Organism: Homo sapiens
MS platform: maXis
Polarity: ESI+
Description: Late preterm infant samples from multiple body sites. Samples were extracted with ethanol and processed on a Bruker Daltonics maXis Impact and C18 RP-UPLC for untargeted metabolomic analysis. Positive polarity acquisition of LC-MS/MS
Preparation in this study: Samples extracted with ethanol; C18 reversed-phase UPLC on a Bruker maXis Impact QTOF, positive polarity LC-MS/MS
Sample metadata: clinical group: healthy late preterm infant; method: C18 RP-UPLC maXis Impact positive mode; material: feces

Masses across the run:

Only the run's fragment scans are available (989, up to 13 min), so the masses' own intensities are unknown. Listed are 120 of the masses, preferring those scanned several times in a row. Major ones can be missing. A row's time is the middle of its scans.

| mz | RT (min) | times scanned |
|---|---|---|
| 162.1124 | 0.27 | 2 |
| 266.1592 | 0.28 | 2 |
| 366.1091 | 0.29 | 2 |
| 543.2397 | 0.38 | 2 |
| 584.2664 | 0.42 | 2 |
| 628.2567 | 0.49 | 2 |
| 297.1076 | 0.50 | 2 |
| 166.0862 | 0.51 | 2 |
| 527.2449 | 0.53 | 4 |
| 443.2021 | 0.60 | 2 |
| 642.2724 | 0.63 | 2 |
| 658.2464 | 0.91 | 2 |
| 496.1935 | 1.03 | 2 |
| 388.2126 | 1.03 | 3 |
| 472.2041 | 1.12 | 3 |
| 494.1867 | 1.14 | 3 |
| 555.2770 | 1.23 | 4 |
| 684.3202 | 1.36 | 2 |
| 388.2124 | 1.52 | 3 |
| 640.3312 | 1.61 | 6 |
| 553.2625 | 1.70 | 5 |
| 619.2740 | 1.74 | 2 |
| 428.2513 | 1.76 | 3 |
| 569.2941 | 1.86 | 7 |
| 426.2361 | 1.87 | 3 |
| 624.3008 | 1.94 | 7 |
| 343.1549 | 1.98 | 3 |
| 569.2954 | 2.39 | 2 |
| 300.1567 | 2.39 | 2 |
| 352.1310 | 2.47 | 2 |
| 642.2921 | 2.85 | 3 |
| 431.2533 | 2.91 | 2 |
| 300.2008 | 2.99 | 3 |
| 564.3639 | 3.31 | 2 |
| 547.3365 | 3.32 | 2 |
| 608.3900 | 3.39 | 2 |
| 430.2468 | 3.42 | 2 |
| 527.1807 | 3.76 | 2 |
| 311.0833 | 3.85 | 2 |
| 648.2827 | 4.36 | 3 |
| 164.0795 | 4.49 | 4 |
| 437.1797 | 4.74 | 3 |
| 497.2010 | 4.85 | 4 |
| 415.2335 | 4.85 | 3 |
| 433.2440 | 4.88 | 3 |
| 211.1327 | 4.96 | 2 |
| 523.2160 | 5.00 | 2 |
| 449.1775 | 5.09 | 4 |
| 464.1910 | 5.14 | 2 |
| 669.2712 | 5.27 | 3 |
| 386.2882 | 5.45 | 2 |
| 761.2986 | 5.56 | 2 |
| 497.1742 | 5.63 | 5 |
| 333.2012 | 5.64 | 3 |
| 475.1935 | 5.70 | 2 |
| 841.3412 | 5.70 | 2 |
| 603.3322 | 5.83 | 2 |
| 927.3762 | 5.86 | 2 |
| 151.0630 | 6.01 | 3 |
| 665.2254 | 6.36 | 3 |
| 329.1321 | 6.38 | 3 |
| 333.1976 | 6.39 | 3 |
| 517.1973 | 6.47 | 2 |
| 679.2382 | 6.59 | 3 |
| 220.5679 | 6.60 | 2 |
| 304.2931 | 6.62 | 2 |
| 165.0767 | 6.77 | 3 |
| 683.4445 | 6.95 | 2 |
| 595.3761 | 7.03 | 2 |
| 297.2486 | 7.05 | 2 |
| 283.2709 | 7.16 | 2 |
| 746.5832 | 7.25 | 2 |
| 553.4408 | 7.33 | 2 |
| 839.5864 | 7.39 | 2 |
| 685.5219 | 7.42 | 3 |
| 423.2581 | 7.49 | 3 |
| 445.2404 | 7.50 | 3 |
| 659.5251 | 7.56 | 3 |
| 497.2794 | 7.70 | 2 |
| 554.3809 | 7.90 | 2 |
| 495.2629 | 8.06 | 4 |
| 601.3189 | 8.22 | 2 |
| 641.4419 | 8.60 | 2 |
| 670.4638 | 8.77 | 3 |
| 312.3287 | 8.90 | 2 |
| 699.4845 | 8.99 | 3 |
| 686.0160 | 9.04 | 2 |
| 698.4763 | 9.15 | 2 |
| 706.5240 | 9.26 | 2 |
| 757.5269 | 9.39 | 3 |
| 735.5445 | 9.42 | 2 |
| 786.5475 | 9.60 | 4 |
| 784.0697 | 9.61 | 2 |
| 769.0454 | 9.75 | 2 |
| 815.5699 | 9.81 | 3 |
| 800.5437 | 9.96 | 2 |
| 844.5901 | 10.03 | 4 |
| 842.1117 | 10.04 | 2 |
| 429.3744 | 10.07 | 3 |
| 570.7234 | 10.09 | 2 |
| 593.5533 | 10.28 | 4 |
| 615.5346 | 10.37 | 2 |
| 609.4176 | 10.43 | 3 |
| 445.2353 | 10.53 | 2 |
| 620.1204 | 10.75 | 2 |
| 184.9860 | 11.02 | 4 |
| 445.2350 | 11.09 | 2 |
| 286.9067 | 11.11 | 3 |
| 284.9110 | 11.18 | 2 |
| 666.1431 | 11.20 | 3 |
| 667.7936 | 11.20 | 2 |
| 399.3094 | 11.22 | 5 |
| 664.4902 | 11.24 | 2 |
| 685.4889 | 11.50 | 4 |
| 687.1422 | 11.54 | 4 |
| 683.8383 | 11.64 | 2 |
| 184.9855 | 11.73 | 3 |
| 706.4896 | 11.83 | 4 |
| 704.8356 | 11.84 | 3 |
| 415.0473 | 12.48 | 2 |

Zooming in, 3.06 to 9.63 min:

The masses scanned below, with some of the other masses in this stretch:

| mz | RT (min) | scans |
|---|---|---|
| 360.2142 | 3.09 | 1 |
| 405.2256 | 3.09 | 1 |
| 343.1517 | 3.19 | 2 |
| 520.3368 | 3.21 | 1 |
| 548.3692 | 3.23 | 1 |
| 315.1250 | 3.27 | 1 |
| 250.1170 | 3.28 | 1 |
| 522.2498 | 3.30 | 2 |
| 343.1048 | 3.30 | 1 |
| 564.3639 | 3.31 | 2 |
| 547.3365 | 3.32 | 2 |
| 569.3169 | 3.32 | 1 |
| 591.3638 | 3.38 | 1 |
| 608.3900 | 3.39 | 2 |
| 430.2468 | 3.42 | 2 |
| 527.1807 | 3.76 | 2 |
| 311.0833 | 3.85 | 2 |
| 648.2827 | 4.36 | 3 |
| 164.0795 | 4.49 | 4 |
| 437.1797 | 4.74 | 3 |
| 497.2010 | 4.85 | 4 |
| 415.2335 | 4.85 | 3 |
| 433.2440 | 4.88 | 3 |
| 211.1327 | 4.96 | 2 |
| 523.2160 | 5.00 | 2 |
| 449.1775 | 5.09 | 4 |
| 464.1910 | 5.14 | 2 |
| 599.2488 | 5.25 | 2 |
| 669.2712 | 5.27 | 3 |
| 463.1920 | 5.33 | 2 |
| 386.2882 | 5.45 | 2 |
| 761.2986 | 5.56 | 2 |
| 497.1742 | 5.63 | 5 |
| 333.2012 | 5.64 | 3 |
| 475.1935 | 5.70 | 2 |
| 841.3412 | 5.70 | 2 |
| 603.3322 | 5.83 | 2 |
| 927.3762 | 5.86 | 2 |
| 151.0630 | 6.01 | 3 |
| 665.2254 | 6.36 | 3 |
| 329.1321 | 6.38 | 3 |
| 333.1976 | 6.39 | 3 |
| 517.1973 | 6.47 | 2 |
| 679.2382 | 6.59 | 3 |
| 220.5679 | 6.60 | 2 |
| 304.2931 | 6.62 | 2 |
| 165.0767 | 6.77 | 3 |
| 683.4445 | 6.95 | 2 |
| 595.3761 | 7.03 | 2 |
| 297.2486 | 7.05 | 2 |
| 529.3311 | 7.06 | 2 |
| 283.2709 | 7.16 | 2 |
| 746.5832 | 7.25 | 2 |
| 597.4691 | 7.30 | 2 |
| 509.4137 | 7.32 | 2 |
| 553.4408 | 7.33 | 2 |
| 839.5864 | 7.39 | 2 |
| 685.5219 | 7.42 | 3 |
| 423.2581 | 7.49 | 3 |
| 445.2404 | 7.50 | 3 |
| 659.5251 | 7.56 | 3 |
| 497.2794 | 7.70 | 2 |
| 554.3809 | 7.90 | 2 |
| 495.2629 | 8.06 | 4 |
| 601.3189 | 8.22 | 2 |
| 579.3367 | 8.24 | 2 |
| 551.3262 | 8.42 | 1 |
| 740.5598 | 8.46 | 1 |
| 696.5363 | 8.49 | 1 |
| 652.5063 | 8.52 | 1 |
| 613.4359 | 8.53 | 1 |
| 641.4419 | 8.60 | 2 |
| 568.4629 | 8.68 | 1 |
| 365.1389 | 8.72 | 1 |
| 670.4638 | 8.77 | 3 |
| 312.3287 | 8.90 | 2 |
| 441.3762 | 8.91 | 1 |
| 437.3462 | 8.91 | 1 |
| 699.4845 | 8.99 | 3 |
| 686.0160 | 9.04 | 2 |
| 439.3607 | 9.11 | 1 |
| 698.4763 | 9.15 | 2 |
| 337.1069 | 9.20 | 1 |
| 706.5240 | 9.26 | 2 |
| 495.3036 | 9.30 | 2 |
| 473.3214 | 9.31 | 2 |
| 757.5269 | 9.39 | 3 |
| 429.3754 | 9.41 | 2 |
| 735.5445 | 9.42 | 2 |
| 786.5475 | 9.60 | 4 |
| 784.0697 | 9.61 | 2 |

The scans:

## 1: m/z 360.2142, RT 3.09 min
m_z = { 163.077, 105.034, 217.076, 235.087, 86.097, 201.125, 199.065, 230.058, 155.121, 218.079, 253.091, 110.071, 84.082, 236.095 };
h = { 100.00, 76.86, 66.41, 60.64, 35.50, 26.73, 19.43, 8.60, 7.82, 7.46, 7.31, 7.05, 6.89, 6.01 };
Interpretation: Likely formula C16H29N3O6 ([M+H]+, ion C16H30N3O6+). Likely class: Polypeptides. A better scan would help confirm this.
Annotated peaks:
m/z 84.082 C5H10N+
m/z 86.097 C5H12N+
m/z 105.034 C7H5O+
m/z 110.071 C5H8N3+
m/z 163.077 C10H11O2+
m/z 201.125 C9H17N2O3+
Candidates for C16H29N3O6 [M+H]+, with the chance of each:
Asp-Ile-Ile, CCC(C)C(NC(=O)C(NC(=O)C(N)CC(=O)O)C(C)CC)C(=O)O, p=0.09
Asp-Leu-Ile, CCC(C)C(NC(=O)C(CC(C)C)NC(=O)C(N)CC(=O)O)C(=O)O, p=0.06
Asp-Leu-Leu, CC(C)CC(NC(=O)C(CC(C)C)NC(=O)C(N)CC(=O)O)C(=O)O, p=0.06
Asp-Ile-Leu, CCC(C)C(NC(=O)C(N)CC(=O)O)C(=O)NC(CC(C)C)C(=O)O, p=0.06
none of these, p=0.73

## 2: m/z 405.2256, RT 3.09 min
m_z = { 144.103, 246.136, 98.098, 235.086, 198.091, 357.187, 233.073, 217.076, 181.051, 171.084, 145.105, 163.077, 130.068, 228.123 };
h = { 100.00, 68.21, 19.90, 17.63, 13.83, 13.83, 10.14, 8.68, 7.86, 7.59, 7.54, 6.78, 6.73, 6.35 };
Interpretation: Likely formula C18H32N2O8 ([M+H]+, ion C18H33N2O8+).
Annotated peaks:
m/z 98.098 C6H12N+
m/z 144.103 C7H14NO2+
m/z 163.077 C10H11O2+
m/z 181.051 C9H9O4+
m/z 198.091 C13H12NO+
m/z 217.076 C15H9N2+
m/z 228.123 C11H18NO4+
m/z 246.136 C11H20NO5+

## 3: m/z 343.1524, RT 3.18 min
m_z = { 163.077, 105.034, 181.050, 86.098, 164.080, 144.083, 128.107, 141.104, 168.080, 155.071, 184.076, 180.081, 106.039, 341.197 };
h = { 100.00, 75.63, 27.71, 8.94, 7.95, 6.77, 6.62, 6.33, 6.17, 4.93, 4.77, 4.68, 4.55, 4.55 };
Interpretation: [M+H]+ of C20H22O5; a weak lead is Di(propylene glycol) dibenzoate, CC(COCC(C)OC(=O)c1ccccc1)OC(=O)c1ccccc1 or something close to it. A better scan would help confirm this.
Annotated peaks:
m/z 105.034 C7H5O+
m/z 155.071 C8H11O3+
m/z 163.077 C10H11O2+
m/z 181.050 C9H9O4+
Candidates for C20H22O5 [M+H]+, with the chance of each:
Di(propylene glycol) dibenzoate, CC(COCC(C)OC(=O)c1ccccc1)OC(=O)c1ccccc1, p=0.32
2-(2-benzoyloxypropoxy)propyl benzoate, CC(COC(=O)c1ccccc1)OCC(C)OC(=O)c1ccccc1, p=0.09
3-(3-benzoyloxypropoxy)propyl benzoate, O=C(OCCCOCCCOC(=O)c1ccccc1)c1ccccc1, p=0.08
3-(2-benzoyloxypropoxy)propyl benzoate, CC(COCCCOC(=O)c1ccccc1)OC(=O)c1ccccc1, p=0.03
none of these, p=0.48

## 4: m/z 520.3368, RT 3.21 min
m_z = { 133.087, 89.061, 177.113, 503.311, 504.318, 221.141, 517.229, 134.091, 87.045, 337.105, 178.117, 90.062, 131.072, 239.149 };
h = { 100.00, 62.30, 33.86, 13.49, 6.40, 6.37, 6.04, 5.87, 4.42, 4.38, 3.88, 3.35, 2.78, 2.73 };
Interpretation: [M+NH4]+ of C22H46O12, probably undecaethylene glycol, OCCOCCOCCOCCOCCOCCOCCOCCOCCOCCOCCO.
Annotated peaks:
m/z 87.045 C4H7O2+
m/z 89.061 C4H9O2+ from *CCOCCO
m/z 133.087 C6H13O3+ from *CCOCCOCCO
m/z 177.113 C8H17O4+ from *CCOCCOCCOCCO
m/z 221.141 C10H21O5+ from *CCOCCOCCOCCOCCO
m/z 503.311 C22H47O12+ (loss of NH3)
Candidates for C22H46O12 [M+NH4]+, with the chance of each:
undecaethylene glycol, OCCOCCOCCOCCOCCOCCOCCOCCOCCOCCOCCO, p=0.84
none of these, p=0.16

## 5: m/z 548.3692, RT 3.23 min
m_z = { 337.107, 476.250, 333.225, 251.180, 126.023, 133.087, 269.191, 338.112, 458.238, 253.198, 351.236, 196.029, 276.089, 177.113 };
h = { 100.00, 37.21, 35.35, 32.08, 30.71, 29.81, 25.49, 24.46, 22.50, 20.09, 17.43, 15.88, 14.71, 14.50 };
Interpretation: Ion formula probably C24H54NO12+. A better scan would help confirm this. Some main peaks are unassigned, so the spectrum may be mixed.

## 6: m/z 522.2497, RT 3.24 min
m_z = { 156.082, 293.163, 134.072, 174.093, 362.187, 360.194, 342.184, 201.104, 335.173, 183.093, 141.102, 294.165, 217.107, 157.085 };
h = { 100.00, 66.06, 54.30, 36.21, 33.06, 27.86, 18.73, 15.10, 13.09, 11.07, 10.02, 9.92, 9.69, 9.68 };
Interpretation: Ion formula probably C25H36N3O9+. A better scan would help confirm this.
Annotated peaks:
m/z 134.072 C7H8N3+
m/z 141.102 C7H13N2O+
m/z 156.082 C11H10N+
m/z 174.093 C11H12NO+
m/z 183.093 C12H11N2+
m/z 201.104 C12H13N2O+
m/z 217.107 C10H17O5+
m/z 335.173 C15H27O8+
m/z 342.184 C19H24N3O3+
m/z 360.194 C19H26N3O4+
m/z 362.187 C22H24N3O2+

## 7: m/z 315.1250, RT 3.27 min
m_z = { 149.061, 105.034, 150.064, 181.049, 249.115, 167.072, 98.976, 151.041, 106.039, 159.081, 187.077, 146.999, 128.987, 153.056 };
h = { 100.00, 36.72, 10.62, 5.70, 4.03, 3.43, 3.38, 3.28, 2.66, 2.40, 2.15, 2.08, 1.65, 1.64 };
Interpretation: [M+H]+ of C18H18O5; best candidate, uncertain: Diethylene glycol dibenzoate, O=C(OCCOCCOC(=O)c1ccccc1)c1ccccc1.
Annotated peaks:
m/z 105.034 C7H5O+
m/z 149.061 C9H9O2+
m/z 181.049 C9H9O4+
m/z 249.115 C14H17O4+ (loss of C4H2O)
Candidates for C18H18O5 [M+H]+, with the chance of each:
Diethylene glycol dibenzoate, O=C(OCCOCCOC(=O)c1ccccc1)c1ccccc1, p=0.55
none of these, p=0.45

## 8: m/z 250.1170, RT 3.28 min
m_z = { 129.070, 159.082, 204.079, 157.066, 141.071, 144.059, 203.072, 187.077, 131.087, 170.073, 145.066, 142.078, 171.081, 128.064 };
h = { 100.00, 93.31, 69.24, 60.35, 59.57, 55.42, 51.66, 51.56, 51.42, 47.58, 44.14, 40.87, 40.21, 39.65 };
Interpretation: Ion formula probably C14H17O4+. What was isolated is the M+1 isotope of that ion.

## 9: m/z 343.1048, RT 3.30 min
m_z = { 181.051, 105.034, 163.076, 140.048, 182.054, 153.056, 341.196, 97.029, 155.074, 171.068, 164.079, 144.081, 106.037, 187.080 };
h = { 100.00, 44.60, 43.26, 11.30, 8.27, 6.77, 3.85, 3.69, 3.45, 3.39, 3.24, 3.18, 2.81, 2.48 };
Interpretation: [M+H-H2O]+ of C15H20O10; a weak lead is COc1cc(C(=O)OCC2OC(O)C(O)C(O)C2O)cc(OC)c1O or something close to it.
Annotated peaks:
m/z 105.034 C7H5O+
m/z 153.056 C8H9O3+
m/z 163.076 C10H11O2+
m/z 181.051 C9H9O4+
Candidates for C15H20O10 [M+H-H2O]+, with the chance of each:
COc1cc(C(=O)OCC2OC(O)C(O)C(O)C2O)cc(OC)c1O, p=0.30
Benzoic acid + 1O, 2MeO, O-Hex, COc1cc(C(=O)OC2OC(CO)C(O)C(O)C2O)cc(OC)c1O, p=0.08
COc1cc(C(=O)OC2C(O)OC(CO)C(O)C2O)cc(OC)c1O, p=0.05
COc1cc(C(=O)OC2C(O)C(O)OC(CO)C2O)cc(OC)c1O (in silico), p=0.04
none of these, p=0.53

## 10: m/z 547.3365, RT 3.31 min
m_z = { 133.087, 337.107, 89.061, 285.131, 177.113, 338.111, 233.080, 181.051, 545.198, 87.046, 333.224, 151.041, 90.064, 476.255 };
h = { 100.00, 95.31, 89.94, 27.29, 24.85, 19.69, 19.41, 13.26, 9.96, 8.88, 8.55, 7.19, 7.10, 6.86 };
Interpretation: [M+H]+ of C24H50O13, probably dodecaethylene glycol, OCCOCCOCCOCCOCCOCCOCCOCCOCCOCCOCCOCCO.
Annotated peaks:
m/z 89.061 C4H9O2+ from *CCOCCO
m/z 133.087 C6H13O3+ from *CCOCCOCCO
m/z 151.041 C8H7O3+
m/z 177.113 C8H17O4+ from *CCOCCOCCOCCO
m/z 181.051 C9H9O4+
m/z 233.080 C13H13O4+
Candidates for C24H50O13 [M+H]+, with the chance of each:
dodecaethylene glycol, OCCOCCOCCOCCOCCOCCOCCOCCOCCOCCOCCOCCO, p=0.76
none of these, p=0.24

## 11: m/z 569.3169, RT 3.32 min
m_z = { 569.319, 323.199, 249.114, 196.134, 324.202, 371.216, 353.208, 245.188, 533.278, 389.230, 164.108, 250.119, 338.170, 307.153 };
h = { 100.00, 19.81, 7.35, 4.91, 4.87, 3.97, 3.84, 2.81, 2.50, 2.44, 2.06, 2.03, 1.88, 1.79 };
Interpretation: Elutes with scan 10, and the two masses fit one molecule, C24H50O13, as [M+H]+ there and [M+Na]+ here. That would make the ion C24H50NaO13+.

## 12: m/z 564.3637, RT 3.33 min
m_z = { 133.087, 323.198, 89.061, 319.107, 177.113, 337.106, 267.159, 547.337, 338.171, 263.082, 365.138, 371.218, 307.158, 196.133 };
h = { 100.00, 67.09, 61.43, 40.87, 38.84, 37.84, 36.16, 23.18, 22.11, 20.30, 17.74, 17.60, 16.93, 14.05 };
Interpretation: Elutes with scan 10, and together they fit one molecule, C24H50O13, as [M+H]+ there and [M+NH4]+ here. [M+NH4]+ of C24H50O13; a weak lead is dodecaethylene glycol, OCCOCCOCCOCCOCCOCCOCCOCCOCCOCCOCCOCCO or something close to it. A better scan would help confirm this.
Annotated peaks:
m/z 89.061 C4H9O2+
m/z 133.087 C6H13O3+
m/z 177.113 C8H17O4+
m/z 196.133 C11H18NO2+
m/z 267.159 C15H23O4+
m/z 547.337 C24H51O13+ (loss of NH3)
Candidates for C24H50O13 [M+NH4]+, with the chance of each:
dodecaethylene glycol, OCCOCCOCCOCCOCCOCCOCCOCCOCCOCCOCCOCCO, p=0.42
none of these, p=0.58

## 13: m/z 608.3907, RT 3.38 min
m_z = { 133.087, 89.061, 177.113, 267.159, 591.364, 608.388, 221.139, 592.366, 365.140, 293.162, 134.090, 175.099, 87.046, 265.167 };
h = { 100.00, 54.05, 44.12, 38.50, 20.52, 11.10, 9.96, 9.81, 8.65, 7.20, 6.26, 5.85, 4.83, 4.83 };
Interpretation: [M+NH4]+ of C26H54O14; best candidate, uncertain: HO-PEG13-OH, OCCOCCOCCOCCOCCOCCOCCOCCOCCOCCOCCOCCOCCO. A better scan would help confirm this.
Annotated peaks:
m/z 87.046 C4H7O2+
m/z 89.061 C4H9O2+
m/z 133.087 C6H13O3+
m/z 177.113 C8H17O4+
m/z 221.139 C10H21O5+
m/z 265.167 C12H25O6+
m/z 267.159 C15H23O4+
m/z 293.162 C13H25O7+
m/z 591.364 C26H55O14+ (loss of NH3)
m/z 608.388 C26H58NO14+ precursor
Candidates for C26H54O14 [M+NH4]+, with the chance of each:
HO-PEG13-OH, OCCOCCOCCOCCOCCOCCOCCOCCOCCOCCOCCOCCOCCO, p=0.67
none of these, p=0.33

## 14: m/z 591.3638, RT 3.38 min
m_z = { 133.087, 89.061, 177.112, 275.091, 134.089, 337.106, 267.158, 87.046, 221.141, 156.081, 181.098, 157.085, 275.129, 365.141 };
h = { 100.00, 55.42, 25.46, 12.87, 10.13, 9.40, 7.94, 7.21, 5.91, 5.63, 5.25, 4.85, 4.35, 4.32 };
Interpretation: Comes out with scan 13, and together they fit one molecule, C26H54O14, as [M+NH4]+ there and [M+H]+ here. [M+H]+ of C26H54O14; best candidate, uncertain: HO-PEG13-OH, OCCOCCOCCOCCOCCOCCOCCOCCOCCOCCOCCOCCOCCO. A better scan would help confirm this.
Annotated peaks:
m/z 87.046 C4H7O2+
m/z 89.061 C4H9O2+
m/z 133.087 C6H13O3+
m/z 157.085 C8H13O3+
m/z 177.112 C8H17O4+
m/z 221.141 C10H21O5+
m/z 267.158 C15H23O4+
m/z 275.091 C15H15O5+
m/z 275.129 C16H19O4+
Candidates for C26H54O14 [M+H]+, with the chance of each:
HO-PEG13-OH, OCCOCCOCCOCCOCCOCCOCCOCCOCCOCCOCCOCCOCCO, p=0.55
none of these, p=0.45

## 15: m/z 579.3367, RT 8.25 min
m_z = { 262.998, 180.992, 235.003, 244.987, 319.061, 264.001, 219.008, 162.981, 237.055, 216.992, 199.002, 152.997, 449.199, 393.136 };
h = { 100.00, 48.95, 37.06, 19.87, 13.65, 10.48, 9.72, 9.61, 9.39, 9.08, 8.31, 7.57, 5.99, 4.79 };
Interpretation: Ion formula probably C28H52O10P+. A better scan would help confirm this.

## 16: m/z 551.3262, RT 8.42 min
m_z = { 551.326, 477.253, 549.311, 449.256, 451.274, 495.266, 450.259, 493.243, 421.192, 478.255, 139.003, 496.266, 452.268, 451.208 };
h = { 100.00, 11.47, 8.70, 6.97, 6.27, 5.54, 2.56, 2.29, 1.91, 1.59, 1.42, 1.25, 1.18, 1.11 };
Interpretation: Ion formula probably C33H44FN2O4+. A better scan would help confirm this.
Annotated peaks:
m/z 421.192 C25H26FN2O3+
m/z 451.208 C26H28FN2O4+
m/z 477.253 C29H34FN2O3+ (loss of C4H10O)
m/z 495.266 C29H36FN2O4+ (loss of C4H8)
m/z 551.326 C33H44FN2O4+ precursor
Candidates for C33H43FN2O4 [M+H]+, with the chance of each:
Cc1nc2c(cc(C3CCC(C)(C)CC3)n2C)c(-c2cc(F)c3c(c2C)CCCO3)c1C(OC(C)(C)C)C(=O)O, p=0.27
none of these, p=0.73

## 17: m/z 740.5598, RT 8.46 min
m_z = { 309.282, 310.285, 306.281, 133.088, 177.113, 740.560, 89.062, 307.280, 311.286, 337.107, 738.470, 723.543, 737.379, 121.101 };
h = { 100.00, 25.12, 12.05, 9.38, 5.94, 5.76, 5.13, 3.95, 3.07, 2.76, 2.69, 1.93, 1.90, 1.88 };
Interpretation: Likely formula C38H74O12 ([M+NH4]+, ion C38H78NO12+). A better scan would help confirm this.
Annotated peaks:
m/z 133.088 C6H13O3+
m/z 177.113 C8H17O4+
m/z 306.281 C20H36NO+
m/z 309.282 C20H37O2+
m/z 740.560 C38H78NO12+ precursor
Candidates for C38H74O12 [M+NH4]+, with the chance of each:
CCCCCCCCC=CCCCCCCCC(=O)OCCOCCOCCOCCOCCOCCOCCOCCOCCOCCO (in silico), p=0.16
none of these, p=0.84

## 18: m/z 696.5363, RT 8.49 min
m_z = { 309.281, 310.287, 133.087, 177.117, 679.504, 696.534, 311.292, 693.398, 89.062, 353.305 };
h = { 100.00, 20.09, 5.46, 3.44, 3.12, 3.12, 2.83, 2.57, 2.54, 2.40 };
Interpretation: [M+NH4]+ of C36H70O11; a weak lead is CCCCCCCCC=CCCCCCCCC(=O)OCCOCCOCCOCCOCCOCCOCCOCCOCCO or something close to it.
Annotated peaks:
m/z 133.087 C6H13O3+
m/z 309.281 C20H37O2+
m/z 696.534 C36H74NO11+ precursor

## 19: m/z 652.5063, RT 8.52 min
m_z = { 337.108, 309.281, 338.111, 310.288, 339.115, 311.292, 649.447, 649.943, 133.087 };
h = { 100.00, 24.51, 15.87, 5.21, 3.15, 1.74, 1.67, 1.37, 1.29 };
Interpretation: Ion formula probably C34H70NO10+. A better scan would help confirm this.

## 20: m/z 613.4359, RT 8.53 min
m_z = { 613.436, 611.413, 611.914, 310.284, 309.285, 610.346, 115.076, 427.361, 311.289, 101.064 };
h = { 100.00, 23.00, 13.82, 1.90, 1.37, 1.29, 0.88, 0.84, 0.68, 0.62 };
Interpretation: Ion formula probably C32H62NaO9+. This ion alone may not settle the call.

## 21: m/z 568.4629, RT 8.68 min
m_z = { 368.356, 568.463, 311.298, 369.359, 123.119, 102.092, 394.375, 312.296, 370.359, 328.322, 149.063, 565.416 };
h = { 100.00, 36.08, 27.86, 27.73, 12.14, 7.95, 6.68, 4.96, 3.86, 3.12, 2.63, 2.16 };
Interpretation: Likely formula C33H61NO6 ([M+H]+, ion C33H62NO6+).
Annotated peaks:
m/z 102.092 C5H12NO+
m/z 123.119 C9H15+
m/z 311.298 C20H39O2+
m/z 368.356 C23H46NO2+
m/z 568.463 C33H62NO6+ precursor
Candidates for C33H61NO6 [M+H]+, with the chance of each:
CCCCCCCCCCCCCCCCCC(=O)OCCN1C(C)(C)CC(OC(=O)CCC(=O)O)CC1(C)C (in silico), p=0.22
none of these, p=0.78

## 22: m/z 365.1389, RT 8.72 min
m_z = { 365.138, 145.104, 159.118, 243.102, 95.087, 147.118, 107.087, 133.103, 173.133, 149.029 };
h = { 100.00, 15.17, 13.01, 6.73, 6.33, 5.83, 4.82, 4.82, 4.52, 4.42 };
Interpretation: Ion formula probably C20H22NaO5+. A better scan would help confirm this.
Annotated peaks:
m/z 95.087 C7H11+
m/z 107.087 C8H11+
m/z 133.103 C10H13+
m/z 147.118 C11H15+
m/z 159.118 C12H15+
m/z 173.133 C13H17+
m/z 365.138 C20H22NaO5+ precursor

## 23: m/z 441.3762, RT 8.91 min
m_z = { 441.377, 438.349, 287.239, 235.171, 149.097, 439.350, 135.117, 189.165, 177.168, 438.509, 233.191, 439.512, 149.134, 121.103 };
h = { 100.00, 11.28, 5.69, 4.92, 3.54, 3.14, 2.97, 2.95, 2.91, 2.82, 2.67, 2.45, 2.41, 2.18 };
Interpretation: Ion formula probably C30H49O2+. A better scan would help confirm this.
Annotated peaks:
m/z 121.103 C9H13+
m/z 135.117 C10H15+
m/z 149.097 C10H13O+
m/z 149.134 C11H17+
m/z 189.165 C14H21+
m/z 233.191 C16H25O+
m/z 235.171 C15H23O2+
m/z 287.239 C20H31O+
m/z 441.377 C30H49O2+ precursor
Candidates for C30H48O2 [M+H]+, with the chance of each:
11-oxo-alpha-amyrin, CC1CCC2(C)CCC3(C)C(=CC(=O)C4C5(C)CCC(O)C(C)(C)C5CCC43C)C2C1C, p=0.11
11-oxo-beta-amyrin, CC1(C)CCC2(C)CCC3(C)C(=CC(=O)C4C5(C)CCC(O)C(C)(C)C5CCC43C)C2C1, p=0.09
none of these, p=0.80

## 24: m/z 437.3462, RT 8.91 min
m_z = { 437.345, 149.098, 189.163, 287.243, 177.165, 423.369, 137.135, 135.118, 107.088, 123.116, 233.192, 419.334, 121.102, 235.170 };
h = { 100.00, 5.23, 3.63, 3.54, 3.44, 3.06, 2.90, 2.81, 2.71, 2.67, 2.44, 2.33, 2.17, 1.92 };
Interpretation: The ion is C30H45O2+. A better scan would help confirm this.
Annotated peaks:
m/z 121.102 C9H13+
m/z 123.116 C9H15+
m/z 135.118 C10H15+
m/z 149.098 C10H13O+
m/z 177.165 C13H21+
m/z 189.163 C14H21+
m/z 233.192 C16H25O+
m/z 235.170 C15H23O2+
m/z 419.334 C30H43O+ (loss of H2O)
m/z 437.345 C30H45O2+ precursor
Candidates for C30H44O2 [M+H]+, with the chance of each:
CC1CCC2(C)CCC3(C)C(=CC(=O)C4C5(C)C=CC(=O)C(C)(C)C5CCC43C)C2C1C (in silico), p=0.05
CC1(C)CCC2(C)CCC3(C)C(C(=O)C=C4C5(C)C=CC(=O)C(C)(C)C5CCC43C)C2C1, p=0.04
CC1(C)CCC2(C)CCC3(C)C(=CC(=O)C4C5(C)C=CC(=O)C(C)(C)C5CCC43C)C2C1 (in silico), p=0.03
none of these, p=0.88

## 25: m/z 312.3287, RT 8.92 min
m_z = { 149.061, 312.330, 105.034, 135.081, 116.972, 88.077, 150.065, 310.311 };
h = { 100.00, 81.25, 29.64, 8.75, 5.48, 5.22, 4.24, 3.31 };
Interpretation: Ion formula probably C20H42NO+. A better scan would help confirm this.

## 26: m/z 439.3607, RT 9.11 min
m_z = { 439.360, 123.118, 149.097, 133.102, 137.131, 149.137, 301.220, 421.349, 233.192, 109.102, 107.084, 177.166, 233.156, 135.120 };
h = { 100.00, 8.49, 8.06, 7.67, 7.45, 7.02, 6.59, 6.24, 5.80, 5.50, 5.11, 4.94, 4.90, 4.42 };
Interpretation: Likely formula C30H46O2 ([M+H]+, ion C30H47O2+). Likely class: Prenol lipids. A better scan would help confirm this.
Annotated peaks:
m/z 109.102 C8H13+
m/z 123.118 C9H15+
m/z 133.102 C10H13+
m/z 137.131 C10H17+
m/z 149.097 C10H13O+
m/z 177.166 C13H21+
m/z 233.156 C15H21O2+
m/z 233.192 C16H25O+
m/z 301.220 C20H29O2+
m/z 421.349 C30H45O+ (loss of H2O)
m/z 439.360 C30H47O2+ precursor
Candidates for C30H46O2 [M+H]+, with the chance of each:
CC1(CO)CCC2(C)CCC3(C)C(=CC(=O)C4C5(C)CC=CC(C)(C)C5CCC43C)C2C1, p=0.06
CC1CCC2(C)CCC3(C)C(=CC(=O)C4C5(C)CCC(=O)C(C)(C)C5CCC43C)C2C1C, p=0.05
Olean-12-ene-3,11-dione, CC1(C)CCC2(C)CCC3(C)C(=CC(=O)C4C5(C)CCC(=O)C(C)(C)C5CCC43C)C2C1, p=0.05
none of these, p=0.84

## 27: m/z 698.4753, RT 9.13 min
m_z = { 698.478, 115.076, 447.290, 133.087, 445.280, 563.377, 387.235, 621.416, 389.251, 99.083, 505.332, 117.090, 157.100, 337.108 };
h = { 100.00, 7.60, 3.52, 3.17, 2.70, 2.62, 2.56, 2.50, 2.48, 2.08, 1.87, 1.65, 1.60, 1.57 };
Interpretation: A weak lead: PC 30:4, C38H68NO8P, [M+H]+. A better scan would help confirm this.
Annotated peaks:
m/z 115.076 C6H11O2+
m/z 117.090 C6H13O2+
m/z 157.100 C12H13+
m/z 447.290 C23H44O6P+
m/z 505.332 C26H50O7P+
m/z 563.377 C29H56O8P+
m/z 698.478 C38H69NO8P+ precursor

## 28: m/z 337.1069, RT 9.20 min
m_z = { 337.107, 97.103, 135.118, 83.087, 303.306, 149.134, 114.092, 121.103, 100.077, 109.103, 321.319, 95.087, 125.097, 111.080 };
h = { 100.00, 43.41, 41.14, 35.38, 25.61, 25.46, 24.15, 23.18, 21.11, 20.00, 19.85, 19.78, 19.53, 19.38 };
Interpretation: Ion formula probably C18H18NaO5+. A better scan would help confirm this.

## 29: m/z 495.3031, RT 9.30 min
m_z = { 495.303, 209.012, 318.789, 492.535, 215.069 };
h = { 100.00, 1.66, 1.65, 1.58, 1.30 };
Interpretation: The ion is C29H45NaO3P+. This ion alone may not settle the call.

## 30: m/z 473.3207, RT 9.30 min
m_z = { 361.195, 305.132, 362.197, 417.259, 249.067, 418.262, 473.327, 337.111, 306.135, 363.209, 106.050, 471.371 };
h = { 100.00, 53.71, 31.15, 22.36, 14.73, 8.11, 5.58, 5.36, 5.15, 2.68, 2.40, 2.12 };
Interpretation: Likely formula C29H45O3P ([M+H]+, ion C29H46O3P+). Likely class: Benzene and substituted derivatives. A better scan would help confirm this.
Annotated peaks:
m/z 249.067 C13H14O3P+
m/z 305.132 C17H22O3P+
m/z 361.195 C21H30O3P+
m/z 417.259 C25H38O3P+ (loss of C4H8)
Candidates for C29H45O3P [M+H]+, with the chance of each:
CC(C)(C)c1ccc(OP(C)(=O)Oc2ccc(C(C)(C)C)cc2C(C)(C)C)c(C(C)(C)C)c1, p=0.20
bis(2,4-ditert-butylphenyl) methyl phosphite, COP(Oc1ccc(C(C)(C)C)cc1C(C)(C)C)Oc1ccc(C(C)(C)C)cc1C(C)(C)C, p=0.11
Cc1cc(C(C)(C)C)c(OP(O)Oc2ccc(C(C)(C)C)cc2C(C)(C)C)c(C(C)(C)C)c1, p=0.09
none of these, p=0.60

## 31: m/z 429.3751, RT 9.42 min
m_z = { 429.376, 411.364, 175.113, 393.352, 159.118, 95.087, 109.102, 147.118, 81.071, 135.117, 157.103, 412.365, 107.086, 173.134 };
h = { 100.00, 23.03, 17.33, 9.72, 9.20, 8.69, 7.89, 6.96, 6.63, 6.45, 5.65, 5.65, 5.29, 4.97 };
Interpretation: [M+H]+ of C29H48O2; a weak lead is CCC(CCC(C)C1CCC2C3C(=O)C=C4CC(O)CCC4(C)C3CCC12C)C(C)C or something close to it. Likely class: Steroids and steroid derivatives.
Annotated peaks:
m/z 81.071 C6H9+
m/z 95.087 C7H11+
m/z 107.086 C8H11+
m/z 109.102 C8H13+
m/z 135.117 C10H15+
m/z 147.118 C11H15+
m/z 157.103 C12H13+
m/z 159.118 C12H15+
m/z 173.134 C13H17+
m/z 175.113 C12H15O+
m/z 393.352 C29H45+ (loss of 2 H2O)
m/z 411.364 C29H47O+ (loss of H2O)
m/z 429.376 C29H49O2+ precursor
Candidates for C29H48O2 [M+H]+, with the chance of each:
CCC(CCC(C)C1CCC2C3C(=O)C=C4CC(O)CCC4(C)C3CCC12C)C(C)C, p=0.35
CCC(CCC(C)C1CCC2C3C(C=O)=C4CC(O)CCC4(C)C3CCC12C)C(C)C, p=0.07
Stigmastane-3,6-dione, CCC(CCC(C)C1CCC2C3CC(=O)C4CC(=O)CCC4(C)C3CCC12C)C(C)C, p=0.05
none of these, p=0.53

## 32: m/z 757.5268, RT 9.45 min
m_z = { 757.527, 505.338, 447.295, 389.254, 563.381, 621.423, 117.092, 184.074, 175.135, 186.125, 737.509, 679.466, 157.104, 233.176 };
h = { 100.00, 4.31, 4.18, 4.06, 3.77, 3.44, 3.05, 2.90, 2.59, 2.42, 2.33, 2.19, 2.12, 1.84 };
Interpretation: Ion formula probably C42H75N2NaO6P+. This ion alone may not settle the call.
Annotated peaks:
m/z 117.092 C6H13O2+
m/z 186.125 C11H17NNa+
m/z 757.527 C42H75N2NaO6P+ precursor

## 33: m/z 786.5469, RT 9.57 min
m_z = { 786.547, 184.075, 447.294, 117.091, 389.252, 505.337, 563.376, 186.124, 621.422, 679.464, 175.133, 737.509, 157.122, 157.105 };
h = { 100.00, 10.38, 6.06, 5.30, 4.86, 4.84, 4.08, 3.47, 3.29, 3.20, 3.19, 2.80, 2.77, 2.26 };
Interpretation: Ion formula probably C44H78NNaO7P+. This ion alone may not settle the call.
Annotated peaks:
m/z 117.091 C6H13O2+
m/z 157.122 C9H17O2+
m/z 175.133 C9H19O3+
m/z 186.124 C11H17NNa+
m/z 786.547 C44H78NNaO7P+ precursor

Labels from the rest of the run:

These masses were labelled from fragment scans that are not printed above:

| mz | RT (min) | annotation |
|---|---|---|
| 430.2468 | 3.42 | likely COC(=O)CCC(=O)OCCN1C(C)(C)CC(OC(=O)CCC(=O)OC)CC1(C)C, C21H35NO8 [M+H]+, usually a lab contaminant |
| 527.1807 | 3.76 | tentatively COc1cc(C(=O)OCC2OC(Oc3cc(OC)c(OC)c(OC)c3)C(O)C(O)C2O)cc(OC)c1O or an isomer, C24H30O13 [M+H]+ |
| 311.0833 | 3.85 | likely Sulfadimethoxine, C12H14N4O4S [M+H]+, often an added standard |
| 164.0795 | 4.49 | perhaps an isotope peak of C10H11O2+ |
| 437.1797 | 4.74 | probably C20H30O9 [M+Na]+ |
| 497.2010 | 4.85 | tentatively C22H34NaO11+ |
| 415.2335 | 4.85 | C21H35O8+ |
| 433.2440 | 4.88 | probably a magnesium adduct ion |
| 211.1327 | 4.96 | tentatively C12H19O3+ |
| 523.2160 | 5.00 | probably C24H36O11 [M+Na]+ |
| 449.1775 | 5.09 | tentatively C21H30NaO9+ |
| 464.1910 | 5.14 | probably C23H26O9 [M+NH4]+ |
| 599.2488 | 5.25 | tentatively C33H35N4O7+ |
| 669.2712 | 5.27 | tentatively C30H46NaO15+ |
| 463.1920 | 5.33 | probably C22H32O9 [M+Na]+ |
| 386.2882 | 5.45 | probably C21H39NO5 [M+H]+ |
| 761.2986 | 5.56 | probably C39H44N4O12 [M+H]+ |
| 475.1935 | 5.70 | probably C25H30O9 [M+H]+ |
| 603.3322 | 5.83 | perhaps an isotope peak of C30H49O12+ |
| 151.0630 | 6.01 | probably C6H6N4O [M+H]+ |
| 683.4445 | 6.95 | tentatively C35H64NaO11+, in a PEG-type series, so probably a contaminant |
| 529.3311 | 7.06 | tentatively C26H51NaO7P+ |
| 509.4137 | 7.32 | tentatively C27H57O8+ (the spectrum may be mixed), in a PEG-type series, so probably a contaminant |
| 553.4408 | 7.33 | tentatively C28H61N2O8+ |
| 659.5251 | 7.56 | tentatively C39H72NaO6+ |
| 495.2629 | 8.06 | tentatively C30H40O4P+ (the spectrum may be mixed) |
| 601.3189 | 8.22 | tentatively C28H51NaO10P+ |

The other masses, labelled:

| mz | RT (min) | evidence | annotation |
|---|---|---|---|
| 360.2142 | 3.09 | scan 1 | probably C16H29N3O6 [M+H]+ |
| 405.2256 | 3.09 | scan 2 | probably C18H32N2O8 [M+H]+ |
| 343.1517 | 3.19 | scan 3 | tentatively Di(propylene glycol) dibenzoate or an isomer, C20H22O5 [M+H]+, usually a lab contaminant |
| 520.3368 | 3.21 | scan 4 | likely undecaethylene glycol, C22H46O12 [M+NH4]+, usually a lab contaminant |
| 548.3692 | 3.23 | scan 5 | tentatively C24H54NO12+ (the spectrum may be mixed) |
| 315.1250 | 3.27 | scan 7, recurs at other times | tentatively Diethylene glycol dibenzoate, C18H18O5 [M+H]+, usually a lab contaminant (perhaps background, or a peak's tail) |
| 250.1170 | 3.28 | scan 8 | perhaps an isotope peak of C14H17O4+ |
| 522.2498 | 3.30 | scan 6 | tentatively C25H36N3O9+ |
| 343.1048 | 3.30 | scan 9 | tentatively COc1cc(C(=O)OCC2OC(O)C(O)C(O)C2O)cc(OC)c1O or an isomer, C15H20O10 [M+H-H2O]+ |
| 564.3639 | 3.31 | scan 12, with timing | probably [M+NH4]+ of the molecule that gives 547.3365 (likely dodecaethylene glycol), usually a lab contaminant |
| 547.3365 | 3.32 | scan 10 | likely dodecaethylene glycol, C24H50O13 [M+H]+, usually a lab contaminant |
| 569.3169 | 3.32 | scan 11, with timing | probably [M+Na]+ of the molecule that gives 547.3365 (likely dodecaethylene glycol), usually a lab contaminant |
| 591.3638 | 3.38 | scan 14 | tentatively HO-PEG13-OH, C26H54O14 [M+H]+, usually a lab contaminant |
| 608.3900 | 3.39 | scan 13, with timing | probably [M+NH4]+ of the molecule that gives 591.3638 (tentatively HO-PEG13-OH), usually a lab contaminant |
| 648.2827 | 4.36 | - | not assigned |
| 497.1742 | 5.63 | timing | probably [M+Na]+ of the molecule that gives 475.1935 (C25H30O9) |
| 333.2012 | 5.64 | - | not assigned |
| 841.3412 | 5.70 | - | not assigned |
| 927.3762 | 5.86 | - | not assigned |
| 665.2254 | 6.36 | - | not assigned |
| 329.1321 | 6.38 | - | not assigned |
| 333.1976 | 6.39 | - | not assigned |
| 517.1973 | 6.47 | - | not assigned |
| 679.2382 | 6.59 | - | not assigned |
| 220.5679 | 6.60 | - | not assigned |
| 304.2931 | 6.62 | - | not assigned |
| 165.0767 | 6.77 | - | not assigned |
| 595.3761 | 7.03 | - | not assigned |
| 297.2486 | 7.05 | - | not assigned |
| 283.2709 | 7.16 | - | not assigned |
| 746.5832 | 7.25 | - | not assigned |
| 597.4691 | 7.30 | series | probably a PEG-type polymer or detergent, in a series 44.026 Da apart in neutral mass |
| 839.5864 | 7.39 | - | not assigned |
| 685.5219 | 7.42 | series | probably a PEG-type polymer or detergent, in a series 44.026 Da apart in neutral mass |
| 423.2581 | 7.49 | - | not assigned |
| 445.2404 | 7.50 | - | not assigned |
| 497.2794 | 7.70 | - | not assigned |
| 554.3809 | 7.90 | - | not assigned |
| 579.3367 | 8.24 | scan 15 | tentatively C28H52O10P+ |
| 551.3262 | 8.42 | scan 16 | tentatively C33H44FN2O4+ |
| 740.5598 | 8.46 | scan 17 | probably C38H74O12 [M+NH4]+ |
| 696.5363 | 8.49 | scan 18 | tentatively CCCCCCCCC=CCCCCCCCC(=O)OCCOCCOCCOCCOCCOCCOCCOCCOCCO or an isomer, C36H70O11 [M+NH4]+, usually a lab contaminant |
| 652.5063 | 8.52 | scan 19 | tentatively C34H70NO10+ |
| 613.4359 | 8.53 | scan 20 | tentatively C32H62NaO9+ |
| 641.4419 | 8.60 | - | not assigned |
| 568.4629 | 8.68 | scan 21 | probably C33H61NO6 [M+H]+ |
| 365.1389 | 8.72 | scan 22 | tentatively C20H22NaO5+ |
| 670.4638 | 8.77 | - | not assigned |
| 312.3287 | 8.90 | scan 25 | tentatively C20H42NO+ |
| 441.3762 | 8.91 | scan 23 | tentatively C30H49O2+ |
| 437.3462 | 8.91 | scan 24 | probably C30H45O2+ |
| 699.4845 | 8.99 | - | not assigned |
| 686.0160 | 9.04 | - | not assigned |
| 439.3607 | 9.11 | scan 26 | probably C30H46O2 [M+H]+ |
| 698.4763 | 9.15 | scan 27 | tentatively PC 30:4, C38H68NO8P [M+H]+ |
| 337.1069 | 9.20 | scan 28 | tentatively C18H18NaO5+ |
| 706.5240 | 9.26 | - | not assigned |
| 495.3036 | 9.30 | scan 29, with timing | probably [M+Na]+ of the molecule that gives 473.3214 (C29H45O3P) |
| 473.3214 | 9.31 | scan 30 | probably C29H45O3P [M+H]+ |
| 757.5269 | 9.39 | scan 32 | tentatively C42H75N2NaO6P+ |
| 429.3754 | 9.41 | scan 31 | tentatively CCC(CCC(C)C1CCC2C3C(=O)C=C4CC(O)CCC4(C)C3CCC12C)C(C)C or an isomer, C29H48O2 [M+H]+ |
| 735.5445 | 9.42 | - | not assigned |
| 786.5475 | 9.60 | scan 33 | tentatively C44H78NNaO7P+ |
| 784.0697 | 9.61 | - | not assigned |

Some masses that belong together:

- At 3.32 min, 3 masses probably come from one molecule, likely dodecaethylene glycol (C24H50O13), usually a lab contaminant: 547.3365 [M+H]+, 569.3169 [M+Na]+ and 564.3639 [M+NH4]+.
- At 3.38 min, 2 masses probably come from one molecule, tentatively HO-PEG13-OH (C26H54O14), usually a lab contaminant: 591.3638 [M+H]+ and 608.3900 [M+NH4]+.
- At 5.70 min, 2 masses probably come from one molecule, C25H30O9: 475.1935 [M+H]+ and 497.1742 [M+Na]+.
- At 9.31 min, 2 masses probably come from one molecule, C29H45O3P: 473.3214 [M+H]+ and 495.3036 [M+Na]+.